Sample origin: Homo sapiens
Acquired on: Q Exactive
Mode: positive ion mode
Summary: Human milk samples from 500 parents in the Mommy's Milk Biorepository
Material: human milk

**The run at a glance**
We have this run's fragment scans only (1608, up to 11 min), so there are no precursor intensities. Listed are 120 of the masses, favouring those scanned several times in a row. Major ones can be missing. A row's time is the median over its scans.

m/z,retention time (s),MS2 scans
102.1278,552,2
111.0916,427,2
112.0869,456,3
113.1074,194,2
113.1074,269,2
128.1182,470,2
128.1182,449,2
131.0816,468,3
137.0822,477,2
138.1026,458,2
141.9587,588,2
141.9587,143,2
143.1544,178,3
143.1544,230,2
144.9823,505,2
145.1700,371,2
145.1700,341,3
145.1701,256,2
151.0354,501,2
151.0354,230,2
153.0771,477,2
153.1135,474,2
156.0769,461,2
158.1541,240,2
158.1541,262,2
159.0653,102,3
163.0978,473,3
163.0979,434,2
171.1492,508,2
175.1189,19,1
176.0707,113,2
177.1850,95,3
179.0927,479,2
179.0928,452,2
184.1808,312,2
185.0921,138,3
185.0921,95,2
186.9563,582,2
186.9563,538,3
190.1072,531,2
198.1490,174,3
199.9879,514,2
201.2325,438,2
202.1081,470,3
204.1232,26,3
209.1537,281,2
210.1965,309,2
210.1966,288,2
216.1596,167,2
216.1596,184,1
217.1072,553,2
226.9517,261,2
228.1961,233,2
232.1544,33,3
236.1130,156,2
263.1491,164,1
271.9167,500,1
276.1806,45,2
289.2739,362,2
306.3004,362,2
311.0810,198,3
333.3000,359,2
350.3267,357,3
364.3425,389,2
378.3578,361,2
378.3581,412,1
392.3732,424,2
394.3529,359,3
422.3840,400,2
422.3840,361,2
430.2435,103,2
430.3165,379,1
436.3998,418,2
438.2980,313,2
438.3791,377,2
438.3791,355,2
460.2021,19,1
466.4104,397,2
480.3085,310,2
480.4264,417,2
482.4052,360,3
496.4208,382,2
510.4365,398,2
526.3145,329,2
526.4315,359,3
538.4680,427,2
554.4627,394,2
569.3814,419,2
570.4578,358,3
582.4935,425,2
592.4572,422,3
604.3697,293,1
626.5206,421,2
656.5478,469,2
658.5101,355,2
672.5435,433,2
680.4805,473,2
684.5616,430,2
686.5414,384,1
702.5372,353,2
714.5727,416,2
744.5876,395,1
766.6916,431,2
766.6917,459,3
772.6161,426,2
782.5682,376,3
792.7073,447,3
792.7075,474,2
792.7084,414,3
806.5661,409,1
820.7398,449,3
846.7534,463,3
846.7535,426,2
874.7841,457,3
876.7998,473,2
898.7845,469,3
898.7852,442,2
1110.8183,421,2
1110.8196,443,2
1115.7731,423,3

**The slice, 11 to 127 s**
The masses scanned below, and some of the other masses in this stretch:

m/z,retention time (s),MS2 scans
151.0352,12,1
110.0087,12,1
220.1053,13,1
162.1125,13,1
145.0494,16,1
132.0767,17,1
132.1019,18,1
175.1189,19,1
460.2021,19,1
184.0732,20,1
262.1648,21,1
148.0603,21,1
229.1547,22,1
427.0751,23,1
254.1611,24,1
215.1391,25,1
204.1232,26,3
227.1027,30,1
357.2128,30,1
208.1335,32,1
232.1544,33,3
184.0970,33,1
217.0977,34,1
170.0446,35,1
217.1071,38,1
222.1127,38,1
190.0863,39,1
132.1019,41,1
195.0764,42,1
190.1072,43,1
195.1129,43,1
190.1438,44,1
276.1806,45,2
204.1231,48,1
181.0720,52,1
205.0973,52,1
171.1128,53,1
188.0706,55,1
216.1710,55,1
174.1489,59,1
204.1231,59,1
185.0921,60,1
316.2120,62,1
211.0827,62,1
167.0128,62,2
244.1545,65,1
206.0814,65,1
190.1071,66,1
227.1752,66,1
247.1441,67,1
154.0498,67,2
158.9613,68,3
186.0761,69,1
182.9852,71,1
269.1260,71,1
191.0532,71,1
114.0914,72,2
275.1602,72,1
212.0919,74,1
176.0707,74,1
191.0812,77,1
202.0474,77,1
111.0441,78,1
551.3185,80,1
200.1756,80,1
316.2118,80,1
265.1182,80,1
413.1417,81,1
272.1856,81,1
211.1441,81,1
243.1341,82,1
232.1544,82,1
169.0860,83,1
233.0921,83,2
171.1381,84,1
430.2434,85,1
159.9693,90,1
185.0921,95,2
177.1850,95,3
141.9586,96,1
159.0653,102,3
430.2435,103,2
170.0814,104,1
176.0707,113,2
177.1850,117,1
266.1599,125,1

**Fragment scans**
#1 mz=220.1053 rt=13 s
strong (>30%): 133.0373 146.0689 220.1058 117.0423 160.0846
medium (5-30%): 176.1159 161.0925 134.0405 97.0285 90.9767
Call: C9H15N3NaO2+; most likely C9H15N3O2 as [M+Na]+. No structure assigned. (p = 0.98).
Peak assignments: 220.1058: C9H15N3NaO2+ (precursor); 176.1159: C8H15N3Na+ (loss of CO2); 160.0846: C7H11N3Na+ (loss of C2H4O2); 146.0689: C6H9N3Na+ (loss of C3H6O2); 133.0373: C5H6N2NaO+ (loss of C4H9NO); 117.0423: C5H6N2Na+; 97.0285: C5H5O2+
Structure candidates for C9H15N3O2 [M+Na]+, most likely first: 35% Hercynine, C[N+](C)(C)C(Cc1cnc[nH]1)C(=O)[O-]; 10% 2-[ethyl(methyl)amino]-3-(1H-imidazol-5-yl)propanoic acid, CCN(C)C(Cc1cnc[nH]1)C(=O)O; 55% not listed

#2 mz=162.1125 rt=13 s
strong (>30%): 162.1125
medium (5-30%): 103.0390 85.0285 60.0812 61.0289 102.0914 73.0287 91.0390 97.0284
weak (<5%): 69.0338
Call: Composition C7H16NO3+; not identified further. (p = 1.00).
Peak assignments: 162.1125: C7H16NO3+ (precursor); 103.0390: C4H7O3+ (loss of C3H9N); 102.0914: C5H12NO+ (loss of C2H4O2); 91.0390: C3H7O3+ (loss of C4H9N); 85.0285: C4H5O2+; 73.0287: C3H5O2+ (loss of C4H11NO); 69.0338: C4H5O+; 61.0289: C2H5O2+; 60.0812: C3H10N+

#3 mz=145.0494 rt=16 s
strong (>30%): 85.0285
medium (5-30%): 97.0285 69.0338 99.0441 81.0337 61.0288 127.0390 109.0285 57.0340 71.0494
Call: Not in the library, but it fragments like 1,6-anhydro-b-glucose (OC1C2COC(O2)C(O)C1O) offset by -18.0106 = -H2O. Ion formula C6H9O4+. Probably water lost: an anhydro form, or an in-source dehydration ion of the same compound; the site is not known. Treat the relationship as a lead only.
Peak assignments: 127.0390: C6H7O3+ (loss of H2O); 109.0285: C6H5O2+ (loss of 2 H2O); 99.0441: C5H7O2+ (loss of CH2O2); 97.0285: C5H5O2+ (loss of CH4O2); 85.0285: C4H5O2+ (loss of C2H4O2); 81.0337: C5H5O+ (loss of CH2O2 + H2O); 71.0494: C4H7O+ (loss of C2H2O3); 69.0338: C4H5O+ (loss of C2H4O3); 61.0288: C2H5O2+ (loss of C4H4O2); 57.0340: C3H5O+ (loss of C3H4O3)

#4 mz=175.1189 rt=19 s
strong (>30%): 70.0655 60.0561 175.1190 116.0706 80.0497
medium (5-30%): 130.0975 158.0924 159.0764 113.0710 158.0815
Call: C6H14N4O2, [M+H]+: Arginine or an isomer (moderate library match). N=C(N)NCCCC(N)C(=O)O.
Peak assignments: 175.1190: C6H15N4O2+ (precursor); 158.0924: C6H12N3O2+ (loss of NH3); 130.0975: C5H12N3O+ (loss of CH3NO); 116.0706: C5H10NO2+ (loss of CH5N3); 113.0710: C5H9N2O+ (loss of CH6N2O); 70.0655: C4H8N+

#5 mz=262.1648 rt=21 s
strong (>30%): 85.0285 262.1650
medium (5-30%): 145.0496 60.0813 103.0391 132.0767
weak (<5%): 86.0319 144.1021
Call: Lipid: CAR 5:0;O (C12H23NO5, [M+H]+).
Peak assignments: 262.1650: C12H24NO5+ (precursor); 145.0496: C6H9O4+; 144.1021: C7H14NO2+; 103.0391: C4H7O3+; 85.0285: C4H5O2+; 60.0813: C3H10N+

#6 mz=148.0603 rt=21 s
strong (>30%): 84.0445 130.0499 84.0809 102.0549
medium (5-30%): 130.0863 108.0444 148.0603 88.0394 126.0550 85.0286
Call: Composition C5H10NO4+; not identified further. (p = 1.00).
Peak assignments: 148.0603: C5H10NO4+ (precursor); 130.0499: C5H8NO3+ (loss of H2O); 102.0549: C4H8NO2+ (loss of CH2O2); 88.0394: C3H6NO2+ (loss of C2H4O2); 85.0286: C4H5O2+ (loss of CH5NO2); 84.0445: C4H6NO+ (loss of CH2O2 + H2O)

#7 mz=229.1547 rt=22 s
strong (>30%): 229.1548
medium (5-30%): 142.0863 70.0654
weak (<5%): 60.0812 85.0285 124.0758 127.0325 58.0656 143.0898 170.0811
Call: [M]+ of C11H21N2O3; best candidate, uncertain: Tmap, CC(C(=O)N1CCCC1C(=O)[O-])[N+](C)(C)C. (p = 0.68).
Peak assignments: 229.1548: C11H21N2O3+ (precursor); 170.0811: C8H12NO3+ (loss of C3H9N); 142.0863: C7H12NO2+ (loss of C4H9NO); 124.0758: C7H10NO+; 85.0285: C4H5O2+; 70.0654: C4H8N+; 60.0812: C3H10N+; 58.0656: C3H8N+
Structure candidates for C11H20N2O3 [M]+, most likely first: 68% Tmap, CC(C(=O)N1CCCC1C(=O)[O-])[N+](C)(C)C; 32% not listed

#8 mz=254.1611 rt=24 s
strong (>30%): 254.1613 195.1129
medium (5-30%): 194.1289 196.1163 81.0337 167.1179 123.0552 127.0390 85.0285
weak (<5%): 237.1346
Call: Composition C11H20N5O2+; not identified further. (p = 1.00).
Peak assignments: 254.1613: C11H20N5O2+ (precursor); 237.1346: C11H17N4O2+ (loss of NH3); 195.1129: C10H15N2O2+ (loss of CH5N3); 194.1289: C10H16N3O+ (loss of CH4N2O); 167.1179: C9H15N2O+ (loss of C2H5N3O); 123.0552: C6H7N2O+; 85.0285: C4H5O2+; 81.0337: C5H5O+

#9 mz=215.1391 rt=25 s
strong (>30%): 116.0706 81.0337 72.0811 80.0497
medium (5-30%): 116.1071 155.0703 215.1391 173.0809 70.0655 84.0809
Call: C10H19N2O3+; most likely C10H18N2O3 as [M+H]+. No structure assigned. (p = 0.91). Class: Carboxylic acids and derivatives.
Peak assignments: 215.1391: C10H19N2O3+ (precursor); 155.0703: C8H11O3+ (loss of C2H8N2); 116.1071: C6H14NO+ (loss of C4H5NO2); 116.0706: C5H10NO2+ (loss of C5H9NO); 84.0809: C5H10N+; 81.0337: C5H5O+; 80.0497: C5H6N+; 72.0811: C4H10N+; 70.0655: C4H8N+

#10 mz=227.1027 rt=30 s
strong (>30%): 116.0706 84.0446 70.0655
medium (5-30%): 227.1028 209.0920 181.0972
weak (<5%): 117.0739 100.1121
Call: Neutral formula C10H14N2O4 ([M+H]+); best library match PyroGlu-Pro, SMILES O=C1CCC(C(=O)N2CCCC2C(=O)O)N1.
Peak assignments: 227.1028: C10H15N2O4+ (precursor); 209.0920: C10H13N2O3+ (loss of H2O); 181.0972: C9H13N2O2+ (loss of CH2O2); 116.0706: C5H10NO2+; 84.0446: C4H6NO+ (*C1CCC(=O)N1); 70.0655: C4H8N+ pyrrolinium (proline/pyrrolidine immonium)

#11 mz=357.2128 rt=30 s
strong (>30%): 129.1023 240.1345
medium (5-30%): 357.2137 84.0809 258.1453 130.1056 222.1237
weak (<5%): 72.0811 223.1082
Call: Composition C16H29N4O5+; not identified further. (p = 0.97).
Peak assignments: 357.2137: C16H29N4O5+ (precursor); 258.1453: C11H20N3O4+ (loss of C5H9NO); 240.1345: C11H18N3O3+; 223.1082: C11H15N2O3+; 222.1237: C11H16N3O2+; 129.1023: C6H13N2O+; 84.0809: C5H10N+; 72.0811: C4H10N+
Structure candidates, most likely first: 17% Glu-Lys-Val, CC(C)C(NC(=O)C(CCCCN)NC(=O)C(N)CCC(=O)O)C(=O)O as [M+H-H2O]+; 11% CC(C)C(NC(=O)C(CCCCN)NC(=O)C1CCC(=O)N1)C(=O)O as [M+H]+ (in silico); 72% not listed

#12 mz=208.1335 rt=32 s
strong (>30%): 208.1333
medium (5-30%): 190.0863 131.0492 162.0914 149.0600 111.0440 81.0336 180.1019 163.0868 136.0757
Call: Tentative composition C12H18NO2+. (p = 0.86).
Peak assignments: 208.1333: C12H18NO2+ (precursor); 180.1019: C10H14NO2+ (loss of C2H4); 162.0914: C10H12NO+ (loss of C2H6O); 149.0600: C9H9O2+ (loss of C3H9N); 136.0757: C8H10NO+ (loss of C4H8O); 131.0492: C9H7O+; 111.0440: C6H7O2+ (loss of C6H11N); 81.0336: C5H5O+

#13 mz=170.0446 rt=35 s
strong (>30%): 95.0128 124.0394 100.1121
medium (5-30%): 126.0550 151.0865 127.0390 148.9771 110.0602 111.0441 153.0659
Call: Likely N-(2-furoyl)glycine, O=C(O)CNC(=O)c1ccco1 or a close isomer (C7H7NO4, [M+H]+). (p = 0.75).
Peak assignments: 127.0390: C6H7O3+ (loss of HNCO); 126.0550: C6H8NO2+ (loss of CO2); 124.0394: C6H6NO2+ (loss of CH2O2); 111.0441: C6H7O2+ (loss of CHNO2); 95.0128: C5H3O2+ (loss of C2H5NO2)
Structure candidates for C7H7NO4 [M+H]+, most likely first: 49% N-(2-furoyl)glycine, O=C(O)CNC(=O)c1ccco1; 51% not listed

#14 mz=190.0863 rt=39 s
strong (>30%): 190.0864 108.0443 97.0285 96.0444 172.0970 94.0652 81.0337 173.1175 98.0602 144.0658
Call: C11H12NO2+; most likely C11H11NO2 as [M+H]+. No structure assigned. A better scan would help confirm this. (p = 0.77).
Peak assignments: 190.0864: C11H12NO2+ (precursor); 108.0443: C6H6NO+ (loss of C5H6O); 98.0602: C5H8NO+ (loss of C6H4O); 97.0285: C5H5O2+ (loss of C6H7N); 96.0444: C5H6NO+ (loss of C6H6O); 94.0652: C6H8N+ (loss of C5H4O2); 81.0337: C5H5O+

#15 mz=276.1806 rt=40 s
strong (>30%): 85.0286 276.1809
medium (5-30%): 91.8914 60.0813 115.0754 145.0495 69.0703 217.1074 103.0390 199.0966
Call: acylcarnitine; CAR 6:0;O; C13H25NO5; [M+H]+.
Peak assignments: 276.1809: C13H26NO5+ (precursor); 217.1074: C10H17O5+ (loss of C3H9N); 199.0966: C10H15O4+; 145.0495: C6H9O4+; 115.0754: C6H11O2+; 103.0390: C4H7O3+; 85.0286: C4H5O2+; 69.0703: C5H9+; 60.0813: C3H10N+

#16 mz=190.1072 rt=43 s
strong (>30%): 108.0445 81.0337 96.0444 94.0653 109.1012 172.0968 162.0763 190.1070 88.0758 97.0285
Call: Composition C8H16NO4+; not identified further. (p = 0.92).
Peak assignments: 190.1070: C8H16NO4+ (precursor); 172.0968: C8H14NO3+ (loss of H2O); 162.0763: C6H12NO4+ (loss of C2H4); 108.0445: C6H6NO+; 97.0285: C5H5O2+; 96.0444: C5H6NO+; 94.0653: C6H8N+; 88.0758: C4H10NO+; 81.0337: C5H5O+

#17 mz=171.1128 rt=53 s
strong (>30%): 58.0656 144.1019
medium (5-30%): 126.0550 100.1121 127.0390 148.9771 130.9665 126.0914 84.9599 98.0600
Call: Composition C8H15N2O2+; not identified further. (p = 0.99).
Peak assignments: 144.1019: C7H14NO2+ (loss of HCN); 126.0914: C7H12NO+ (loss of CH3NO); 126.0550: C6H8NO2+ (loss of C2H7N); 100.1121: C6H14N+ (loss of C2HNO2); 98.0600: C5H8NO+ (loss of C3H7NO); 58.0656: C3H8N+

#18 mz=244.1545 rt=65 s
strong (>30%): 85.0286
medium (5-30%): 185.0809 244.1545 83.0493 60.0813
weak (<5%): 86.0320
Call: CAR 5:1, C12H22NO4, [M]+ (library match).
Peak assignments: 244.1545: C12H22NO4+ (precursor); 185.0809: C9H13O4+ (loss of C3H9N); 85.0286: C4H5O2+; 83.0493: C5H7O+; 60.0813: C3H10N+

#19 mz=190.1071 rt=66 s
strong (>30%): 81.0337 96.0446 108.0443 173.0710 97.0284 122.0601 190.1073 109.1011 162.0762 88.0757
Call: Composition C8H16NO4+; not identified further. (p = 0.92).
Peak assignments: 190.1073: C8H16NO4+ (precursor); 162.0762: C6H12NO4+ (loss of C2H4); 122.0601: C7H8NO+; 108.0443: C6H6NO+; 97.0284: C5H5O2+; 96.0446: C5H6NO+; 88.0757: C4H10NO+; 81.0337: C5H5O+

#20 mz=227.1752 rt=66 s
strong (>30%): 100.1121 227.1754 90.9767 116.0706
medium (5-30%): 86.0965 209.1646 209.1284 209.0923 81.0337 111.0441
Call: Tentative composition C12H23N2O2+. (p = 0.82).
Peak assignments: 227.1754: C12H23N2O2+ (precursor); 209.1646: C12H21N2O+ (loss of H2O); 116.0706: C5H10NO2+; 111.0441: C6H7O2+; 100.1121: C6H14N+; 86.0965: C5H12N+; 81.0337: C5H5O+

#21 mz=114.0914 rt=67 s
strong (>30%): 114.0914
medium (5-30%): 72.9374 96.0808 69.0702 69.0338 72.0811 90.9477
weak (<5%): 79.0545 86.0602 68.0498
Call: C6H12NO+; most likely C6H11NO as [M+H]+. No structure assigned. (p = 0.80).
Peak assignments: 114.0914: C6H12NO+ (precursor); 96.0808: C6H10N+ (loss of H2O); 86.0602: C4H8NO+ (loss of C2H4); 79.0545: C6H7+ (loss of H2O + NH3); 72.0811: C4H10N+ (loss of C2H2O); 69.0702: C5H9+ (loss of CH3NO); 69.0338: C4H5O+ (loss of C2H7N); 68.0498: C4H6N+ (loss of C2H6O)
Structure candidates for C6H11NO [M+H]+, most likely first: 13% Caprolactam, OC1=NCCCCC1; 5% 3-iminohexan-2-one, CCCC(=N)C(C)=O; 82% not listed

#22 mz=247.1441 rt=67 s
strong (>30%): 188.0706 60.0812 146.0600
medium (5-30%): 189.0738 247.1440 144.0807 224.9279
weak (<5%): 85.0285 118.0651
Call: Putatively Hypaphorine (C14H18N2O2, [M+H]+): C[N+](C)(C)C(Cc1c[nH]c2ccccc12)C(=O)[O-].
Peak assignments: 247.1440: C14H19N2O2+ (precursor); 188.0706: C11H10NO2+ (loss of C3H9N); 146.0600: C9H8NO+; 144.0807: C10H10N+; 118.0651: C8H8N+ (*c1c[nH]c2ccccc12); 60.0812: C3H10N+ protonated trimethylamine

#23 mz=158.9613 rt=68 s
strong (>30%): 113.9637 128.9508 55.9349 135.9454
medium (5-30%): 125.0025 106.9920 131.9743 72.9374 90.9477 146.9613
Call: Reads as salt cluster ion. (p = 0.80)

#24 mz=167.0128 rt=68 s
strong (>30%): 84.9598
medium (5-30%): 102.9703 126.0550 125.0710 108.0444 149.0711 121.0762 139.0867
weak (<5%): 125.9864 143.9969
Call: Probably not a sample metabolite as such: calcium adduct ion, CaC5H7N2O2+. (p = 0.65)

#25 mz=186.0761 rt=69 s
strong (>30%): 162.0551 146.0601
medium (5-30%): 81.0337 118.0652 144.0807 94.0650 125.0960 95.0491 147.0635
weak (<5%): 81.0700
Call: Composition C8H12NO4+; not identified further. A better scan would help confirm this. Much of the strong signal is not assigned to this ion.

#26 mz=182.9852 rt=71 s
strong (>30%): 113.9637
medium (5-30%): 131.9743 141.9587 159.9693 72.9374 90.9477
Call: Reads as inorganic or metal-containing ion. (p = 0.80)

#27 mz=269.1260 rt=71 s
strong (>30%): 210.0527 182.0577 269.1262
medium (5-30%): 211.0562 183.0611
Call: Elutes with scan 22, and the two masses fit one molecule, C14H18N2O2, as [M+H]+ there and [M+Na]+ here. [M+Na]+ of C14H18N2O2, probably Hypaphorine, C[N+](C)(C)C(Cc1c[nH]c2ccccc12)C(=O)O. (p = 0.81).
Peak assignments: 269.1262: C14H18N2NaO2+ (precursor); 210.0527: C11H9NNaO2+ (loss of C3H9N); 182.0577: C10H9NNaO+ (loss of C4H9NO)
Structure candidates, most likely first: 81% Hypaphorine, C[N+](C)(C)C(Cc1c[nH]c2ccccc12)C(=O)O as [M+Na]+; 7% 3-(1H-indol-3-yl)-2-(propylamino)propanoic acid, CCCNC(Cc1c[nH]c2ccccc12)C(=O)O as [M+Na]+; 12% not listed

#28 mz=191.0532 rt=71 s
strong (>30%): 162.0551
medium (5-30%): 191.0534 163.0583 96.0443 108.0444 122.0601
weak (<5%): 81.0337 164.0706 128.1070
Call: C10H8NO3+; most likely C10H7NO3 as [M+H]+. No structure assigned. The selected precursor is its M+1 isotope peak. (p = 0.74)

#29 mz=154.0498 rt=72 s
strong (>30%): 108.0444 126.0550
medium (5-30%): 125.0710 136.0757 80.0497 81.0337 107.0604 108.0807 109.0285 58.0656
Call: C7H8NO3+; most likely C7H7NO3 as [M+H]+. No structure assigned. (p = 0.81).
Peak assignments: 126.0550: C6H8NO2+ (loss of CO); 109.0285: C6H5O2+ (loss of CH3NO); 108.0444: C6H6NO+ (loss of CH2O2); 81.0337: C5H5O+ (loss of C2H3NO2); 80.0497: C5H6N+ (loss of C2H2O3)

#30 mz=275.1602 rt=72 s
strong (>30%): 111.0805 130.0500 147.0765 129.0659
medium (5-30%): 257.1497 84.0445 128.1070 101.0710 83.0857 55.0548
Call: C12H23N2O5+; most likely C12H22N2O5 as [M+H]+. No structure assigned. (p = 0.99).
Peak assignments: 257.1497: C12H21N2O4+ (loss of H2O); 147.0765: C5H11N2O3+; 130.0500: C5H8NO3+; 129.0659: C5H9N2O2+; 128.1070: C7H14NO+; 111.0805: C7H11O+; 101.0710: C4H9N2O+; 84.0445: C4H6NO+; 83.0857: C6H11+; 55.0548: C4H7+

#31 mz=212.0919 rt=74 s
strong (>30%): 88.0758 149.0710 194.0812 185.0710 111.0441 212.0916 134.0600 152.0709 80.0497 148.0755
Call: Losses from the precursor: H2O to 194.0812, C2H4O2 to 152.0709, CH2O2 + H2O to 148.0755, C5H8O4 to 80.0497. Low-mass fragments fit 152.0709 C8H10NO2+, 148.0755 C9H10NO+, 111.0441 C6H7O2+, 88.0758 C4H10NO+, 80.0497 C5H6N+. Formula: undetermined. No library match.

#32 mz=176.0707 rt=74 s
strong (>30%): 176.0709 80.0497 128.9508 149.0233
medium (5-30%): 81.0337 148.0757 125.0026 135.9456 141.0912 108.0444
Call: Composition C10H10NO2+; not identified further. May be an in-source fragment.

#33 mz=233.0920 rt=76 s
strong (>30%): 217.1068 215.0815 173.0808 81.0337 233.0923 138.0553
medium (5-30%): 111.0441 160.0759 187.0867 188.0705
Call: Composition C12H13N2O3+; not identified further. (p = 0.97).
Peak assignments: 233.0923: C12H13N2O3+ (precursor); 215.0815: C12H11N2O2+ (loss of H2O); 188.0705: C11H10NO2+ (loss of CH3NO); 187.0867: C11H11N2O+ (loss of CH2O2); 160.0759: C10H10NO+ (loss of C2H3NO2); 138.0553: C7H8NO2+ (loss of C5H5NO); 111.0441: C6H7O2+; 81.0337: C5H5O+

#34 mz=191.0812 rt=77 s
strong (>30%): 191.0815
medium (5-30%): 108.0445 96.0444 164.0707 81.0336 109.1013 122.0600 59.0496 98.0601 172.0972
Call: Composition C10H11N2O2+; not identified further. A better scan would help confirm this. (p = 0.94).
Peak assignments: 191.0815: C10H11N2O2+ (precursor); 164.0707: C9H10NO2+ (loss of HCN); 122.0600: C7H8NO+ (loss of C3H3NO); 108.0445: C6H6NO+ (loss of C4H5NO); 98.0601: C5H8NO+ (loss of C5H3NO); 96.0444: C5H6NO+ (loss of C5H5NO); 81.0336: C5H5O+; 59.0496: C3H7O+

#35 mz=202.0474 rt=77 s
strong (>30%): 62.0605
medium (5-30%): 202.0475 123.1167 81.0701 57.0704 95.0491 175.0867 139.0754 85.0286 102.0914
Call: Composition C9H9NNaO3+; not identified further. Another ion of the same compound would help confirm this.

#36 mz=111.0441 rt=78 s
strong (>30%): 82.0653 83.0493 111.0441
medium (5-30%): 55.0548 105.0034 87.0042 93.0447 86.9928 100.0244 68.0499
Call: C6H7O2+; most likely C6H6O2 as [M+H]+. No structure assigned.

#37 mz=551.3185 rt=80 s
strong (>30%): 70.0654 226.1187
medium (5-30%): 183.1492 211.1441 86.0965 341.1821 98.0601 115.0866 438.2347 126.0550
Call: C26H43N6O7+; most likely C26H42N6O7 as [M+H]+. No structure assigned. (p = 1.00).
Peak assignments: 438.2347: C20H32N5O6+; 341.1821: C15H25N4O5+; 226.1187: C10H16N3O3+; 211.1441: C11H19N2O2+; 183.1492: C10H19N2O+; 126.0550: C6H8NO2+; 115.0866: C5H11N2O+; 98.0601: C5H8NO+; 86.0965: C5H12N+; 70.0654: C4H8N+

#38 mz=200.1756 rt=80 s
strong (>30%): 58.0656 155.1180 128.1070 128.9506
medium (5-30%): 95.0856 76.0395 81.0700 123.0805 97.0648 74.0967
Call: Tentative composition C10H22N3O+. (p = 0.59).
Peak assignments: 155.1180: C8H15N2O+ (loss of C2H7N); 128.1070: C7H14NO+ (loss of C3H8N2); 97.0648: C6H9O+; 95.0856: C7H11+; 81.0700: C6H9+; 74.0967: C4H12N+; 58.0656: C3H8N+

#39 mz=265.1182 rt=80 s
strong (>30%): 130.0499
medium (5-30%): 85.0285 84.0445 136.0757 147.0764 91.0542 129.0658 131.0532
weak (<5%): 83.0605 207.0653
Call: Phenylacetylglutamine, C13H16N2O4, [M+H]+, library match (level 2). SMILES NC(=O)CCC(NC(=O)Cc1ccccc1)C(=O)O.
Peak assignments: 147.0764: C5H11N2O3+ (*NC(CCC(N)=O)C(=O)O); 136.0757: C8H10NO+ (*NC(=O)Cc1ccccc1); 130.0499: C5H8NO3+ (*C(CCC(N)=O)C(=O)O); 129.0658: C5H9N2O2+; 91.0542: C7H7+ benzyl/tropylium; 84.0445: C4H6NO+; 83.0605: C4H7N2+

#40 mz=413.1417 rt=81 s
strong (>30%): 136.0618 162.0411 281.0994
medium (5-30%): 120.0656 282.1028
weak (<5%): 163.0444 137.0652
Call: Neutral formula C15H20N6O8 ([M+H]+); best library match N6-Threonylcarbamoyladenosine, SMILES CC(O)C(NC(=O)Nc1ncnc2c1ncn2C1OC(CO)C(O)C1O)C(=O)O.
Peak assignments: 281.0994: C10H13N6O4+ (*n1cnc2c(NC(=O)NC(C(=O)O)C(C)O)ncnc21); 162.0411: C6H4N5O+; 136.0618: C5H6N5+ protonated adenine; 120.0656: C4H10NO3+ (*NC(C(=O)O)C(C)O)

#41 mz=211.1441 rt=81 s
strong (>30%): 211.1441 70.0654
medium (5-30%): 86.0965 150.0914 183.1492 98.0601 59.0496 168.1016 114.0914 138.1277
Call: Composition C11H19N2O2+; not identified further. (p = 1.00).
Peak assignments: 211.1441: C11H19N2O2+ (precursor); 183.1492: C10H19N2O+ (loss of CO); 168.1016: C9H14NO2+ (loss of C2H5N); 150.0914: C9H12NO+ (loss of C2H7NO); 138.1277: C9H16N+ (loss of C2H3NO2); 114.0914: C6H12NO+ (loss of C5H7NO); 98.0601: C5H8NO+; 86.0965: C5H12N+; 70.0654: C4H8N+; 59.0496: C3H7O+

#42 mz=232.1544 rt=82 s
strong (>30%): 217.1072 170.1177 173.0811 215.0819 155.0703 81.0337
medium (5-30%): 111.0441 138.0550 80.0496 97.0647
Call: Composition C11H22NO4+; not identified further. (p = 0.95).
Peak assignments: 173.0811: C8H13O4+ (loss of C3H9N); 170.1177: C9H16NO2+ (loss of C2H6O2); 155.0703: C8H11O3+; 111.0441: C6H7O2+; 97.0647: C6H9O+; 81.0337: C5H5O+

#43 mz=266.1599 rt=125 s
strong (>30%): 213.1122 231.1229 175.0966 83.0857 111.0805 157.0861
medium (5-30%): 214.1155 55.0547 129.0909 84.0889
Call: Tentatively the lipid MG 8:1;O2 (C11H20O6, [M+NH4]+). (p = 0.76).
Peak assignments: 231.1229: C11H19O5+ (loss of H2O + NH3); 213.1122: C11H17O4+ (loss of 2 H2O + NH3); 175.0966: C8H15O4+ (loss of C3H9NO2); 157.0861: C8H13O3+; 129.0909: C7H13O2+; 111.0805: C7H11O+; 83.0857: C6H11+; 55.0547: C4H7+

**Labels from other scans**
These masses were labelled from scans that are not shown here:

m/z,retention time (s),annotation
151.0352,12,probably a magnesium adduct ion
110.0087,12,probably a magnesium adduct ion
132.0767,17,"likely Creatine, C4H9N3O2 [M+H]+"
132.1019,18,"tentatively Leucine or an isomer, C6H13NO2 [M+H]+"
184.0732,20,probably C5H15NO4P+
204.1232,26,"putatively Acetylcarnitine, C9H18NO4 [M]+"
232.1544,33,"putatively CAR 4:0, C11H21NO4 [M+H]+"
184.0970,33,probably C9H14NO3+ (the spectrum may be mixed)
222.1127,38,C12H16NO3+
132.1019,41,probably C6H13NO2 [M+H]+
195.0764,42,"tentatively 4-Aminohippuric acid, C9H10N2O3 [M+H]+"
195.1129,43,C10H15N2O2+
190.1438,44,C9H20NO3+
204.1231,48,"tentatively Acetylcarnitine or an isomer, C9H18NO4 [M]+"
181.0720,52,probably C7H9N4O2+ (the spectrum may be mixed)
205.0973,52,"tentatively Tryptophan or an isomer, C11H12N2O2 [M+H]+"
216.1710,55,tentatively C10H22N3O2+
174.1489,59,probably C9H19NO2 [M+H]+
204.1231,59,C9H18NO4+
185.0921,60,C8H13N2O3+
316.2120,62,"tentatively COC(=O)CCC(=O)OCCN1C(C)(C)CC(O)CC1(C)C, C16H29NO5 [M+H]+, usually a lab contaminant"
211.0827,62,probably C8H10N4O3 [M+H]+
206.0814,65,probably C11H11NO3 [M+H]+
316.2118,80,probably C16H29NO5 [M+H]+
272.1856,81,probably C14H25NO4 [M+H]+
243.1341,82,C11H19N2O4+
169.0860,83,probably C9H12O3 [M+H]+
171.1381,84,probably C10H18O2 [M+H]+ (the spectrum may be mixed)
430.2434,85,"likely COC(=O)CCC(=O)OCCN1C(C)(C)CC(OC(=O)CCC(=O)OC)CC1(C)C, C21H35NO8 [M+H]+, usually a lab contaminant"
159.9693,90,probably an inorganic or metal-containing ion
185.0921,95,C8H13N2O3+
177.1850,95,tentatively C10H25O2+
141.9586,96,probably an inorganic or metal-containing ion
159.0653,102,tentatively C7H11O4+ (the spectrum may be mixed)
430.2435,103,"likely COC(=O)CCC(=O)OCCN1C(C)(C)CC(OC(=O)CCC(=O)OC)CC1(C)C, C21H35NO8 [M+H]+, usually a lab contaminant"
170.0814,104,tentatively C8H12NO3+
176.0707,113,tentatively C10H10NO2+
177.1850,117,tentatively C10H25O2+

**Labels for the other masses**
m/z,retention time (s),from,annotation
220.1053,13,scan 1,probably C9H15N3O2 [M+Na]+
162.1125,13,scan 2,C7H16NO3+
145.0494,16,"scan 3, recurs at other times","C6H9O4+ (perhaps background, or a peak's tail)"
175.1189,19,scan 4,"tentatively Arginine or an isomer, C6H14N4O2 [M+H]+"
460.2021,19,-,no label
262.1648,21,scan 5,"CAR 5:0;O, C12H23NO5 [M+H]+"
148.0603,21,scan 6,C5H10NO4+
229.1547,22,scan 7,"tentatively Tmap, C11H21N2O3 [M]+"
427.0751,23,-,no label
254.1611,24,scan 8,C11H20N5O2+
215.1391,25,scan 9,probably C10H18N2O3 [M+H]+
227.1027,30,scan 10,"putatively PyroGlu-Pro, C10H14N2O4 [M+H]+"
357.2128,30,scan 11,C16H29N4O5+
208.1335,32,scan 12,tentatively C12H18NO2+
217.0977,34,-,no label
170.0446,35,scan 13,"likely N-(2-furoyl)glycine or an isomer, C7H7NO4 [M+H]+"
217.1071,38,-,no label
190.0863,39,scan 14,probably C11H11NO2 [M+H]+
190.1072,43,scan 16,C8H16NO4+
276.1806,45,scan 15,"CAR 6:0;O, C13H25NO5 [M+H]+"
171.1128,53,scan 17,C8H15N2O2+
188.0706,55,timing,probably [M+H-NH3]+ of the molecule that gives 205.0973 (tentatively Tryptophan or an isomer)
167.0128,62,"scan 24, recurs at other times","probably a calcium adduct ion (perhaps background, or a peak's tail)"
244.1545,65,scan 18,"putatively CAR 5:1, C12H22NO4 [M]+"
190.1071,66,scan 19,C8H16NO4+
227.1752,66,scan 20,tentatively C12H23N2O2+
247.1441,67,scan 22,"putatively Hypaphorine, C14H18N2O2 [M+H]+"
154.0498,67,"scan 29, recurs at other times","probably C7H7NO3 [M+H]+ (perhaps background, or a peak's tail)"
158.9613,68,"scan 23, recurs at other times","probably a salt cluster ion (perhaps background, or a peak's tail)"
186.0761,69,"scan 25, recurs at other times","probably C8H12NO4+ (the spectrum may be mixed) (perhaps background, or a peak's tail)"
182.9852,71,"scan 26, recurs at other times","probably an inorganic or metal-containing ion (perhaps background, or a peak's tail)"
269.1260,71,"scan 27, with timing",probably [M+Na]+ of the molecule that gives 247.1441 (putatively Hypaphorine)
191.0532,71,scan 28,perhaps an isotope peak of C10H8NO3+
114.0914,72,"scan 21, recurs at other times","probably C6H11NO [M+H]+ (perhaps background, or a peak's tail)"
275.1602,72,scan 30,probably C12H22N2O5 [M+H]+
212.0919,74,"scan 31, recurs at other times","no label (perhaps background, or a peak's tail)"
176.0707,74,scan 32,probably C10H10NO2+
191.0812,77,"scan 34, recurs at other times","probably C10H11N2O2+ (perhaps background, or a peak's tail)"
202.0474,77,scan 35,probably C9H9NNaO3+
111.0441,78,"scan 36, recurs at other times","probably C6H6O2 [M+H]+ (perhaps background, or a peak's tail)"
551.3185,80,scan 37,probably C26H42N6O7 [M+H]+
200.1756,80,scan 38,tentatively C10H22N3O+
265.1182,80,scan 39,"putatively Phenylacetylglutamine, C13H16N2O4 [M+H]+"
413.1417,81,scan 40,"putatively N6-Threonylcarbamoyladenosine, C15H20N6O8 [M+H]+"
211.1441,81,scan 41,C11H19N2O2+
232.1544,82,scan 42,C11H22NO4+
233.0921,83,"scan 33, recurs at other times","C12H13N2O3+ (perhaps background, or a peak's tail)"
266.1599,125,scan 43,"tentatively MG 8:1;O2, C11H20O6 [M+NH4]+"

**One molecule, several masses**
- At 52 s, 2 masses probably come from one molecule, tentatively Tryptophan or an isomer (C11H12N2O2): 205.0973 [M+H]+ and 188.0706 [M+H-NH3]+.
- At 67 s, 2 masses probably come from one molecule, putatively Hypaphorine (C14H18N2O2): 247.1441 [M+H]+ and 269.1260 [M+Na]+.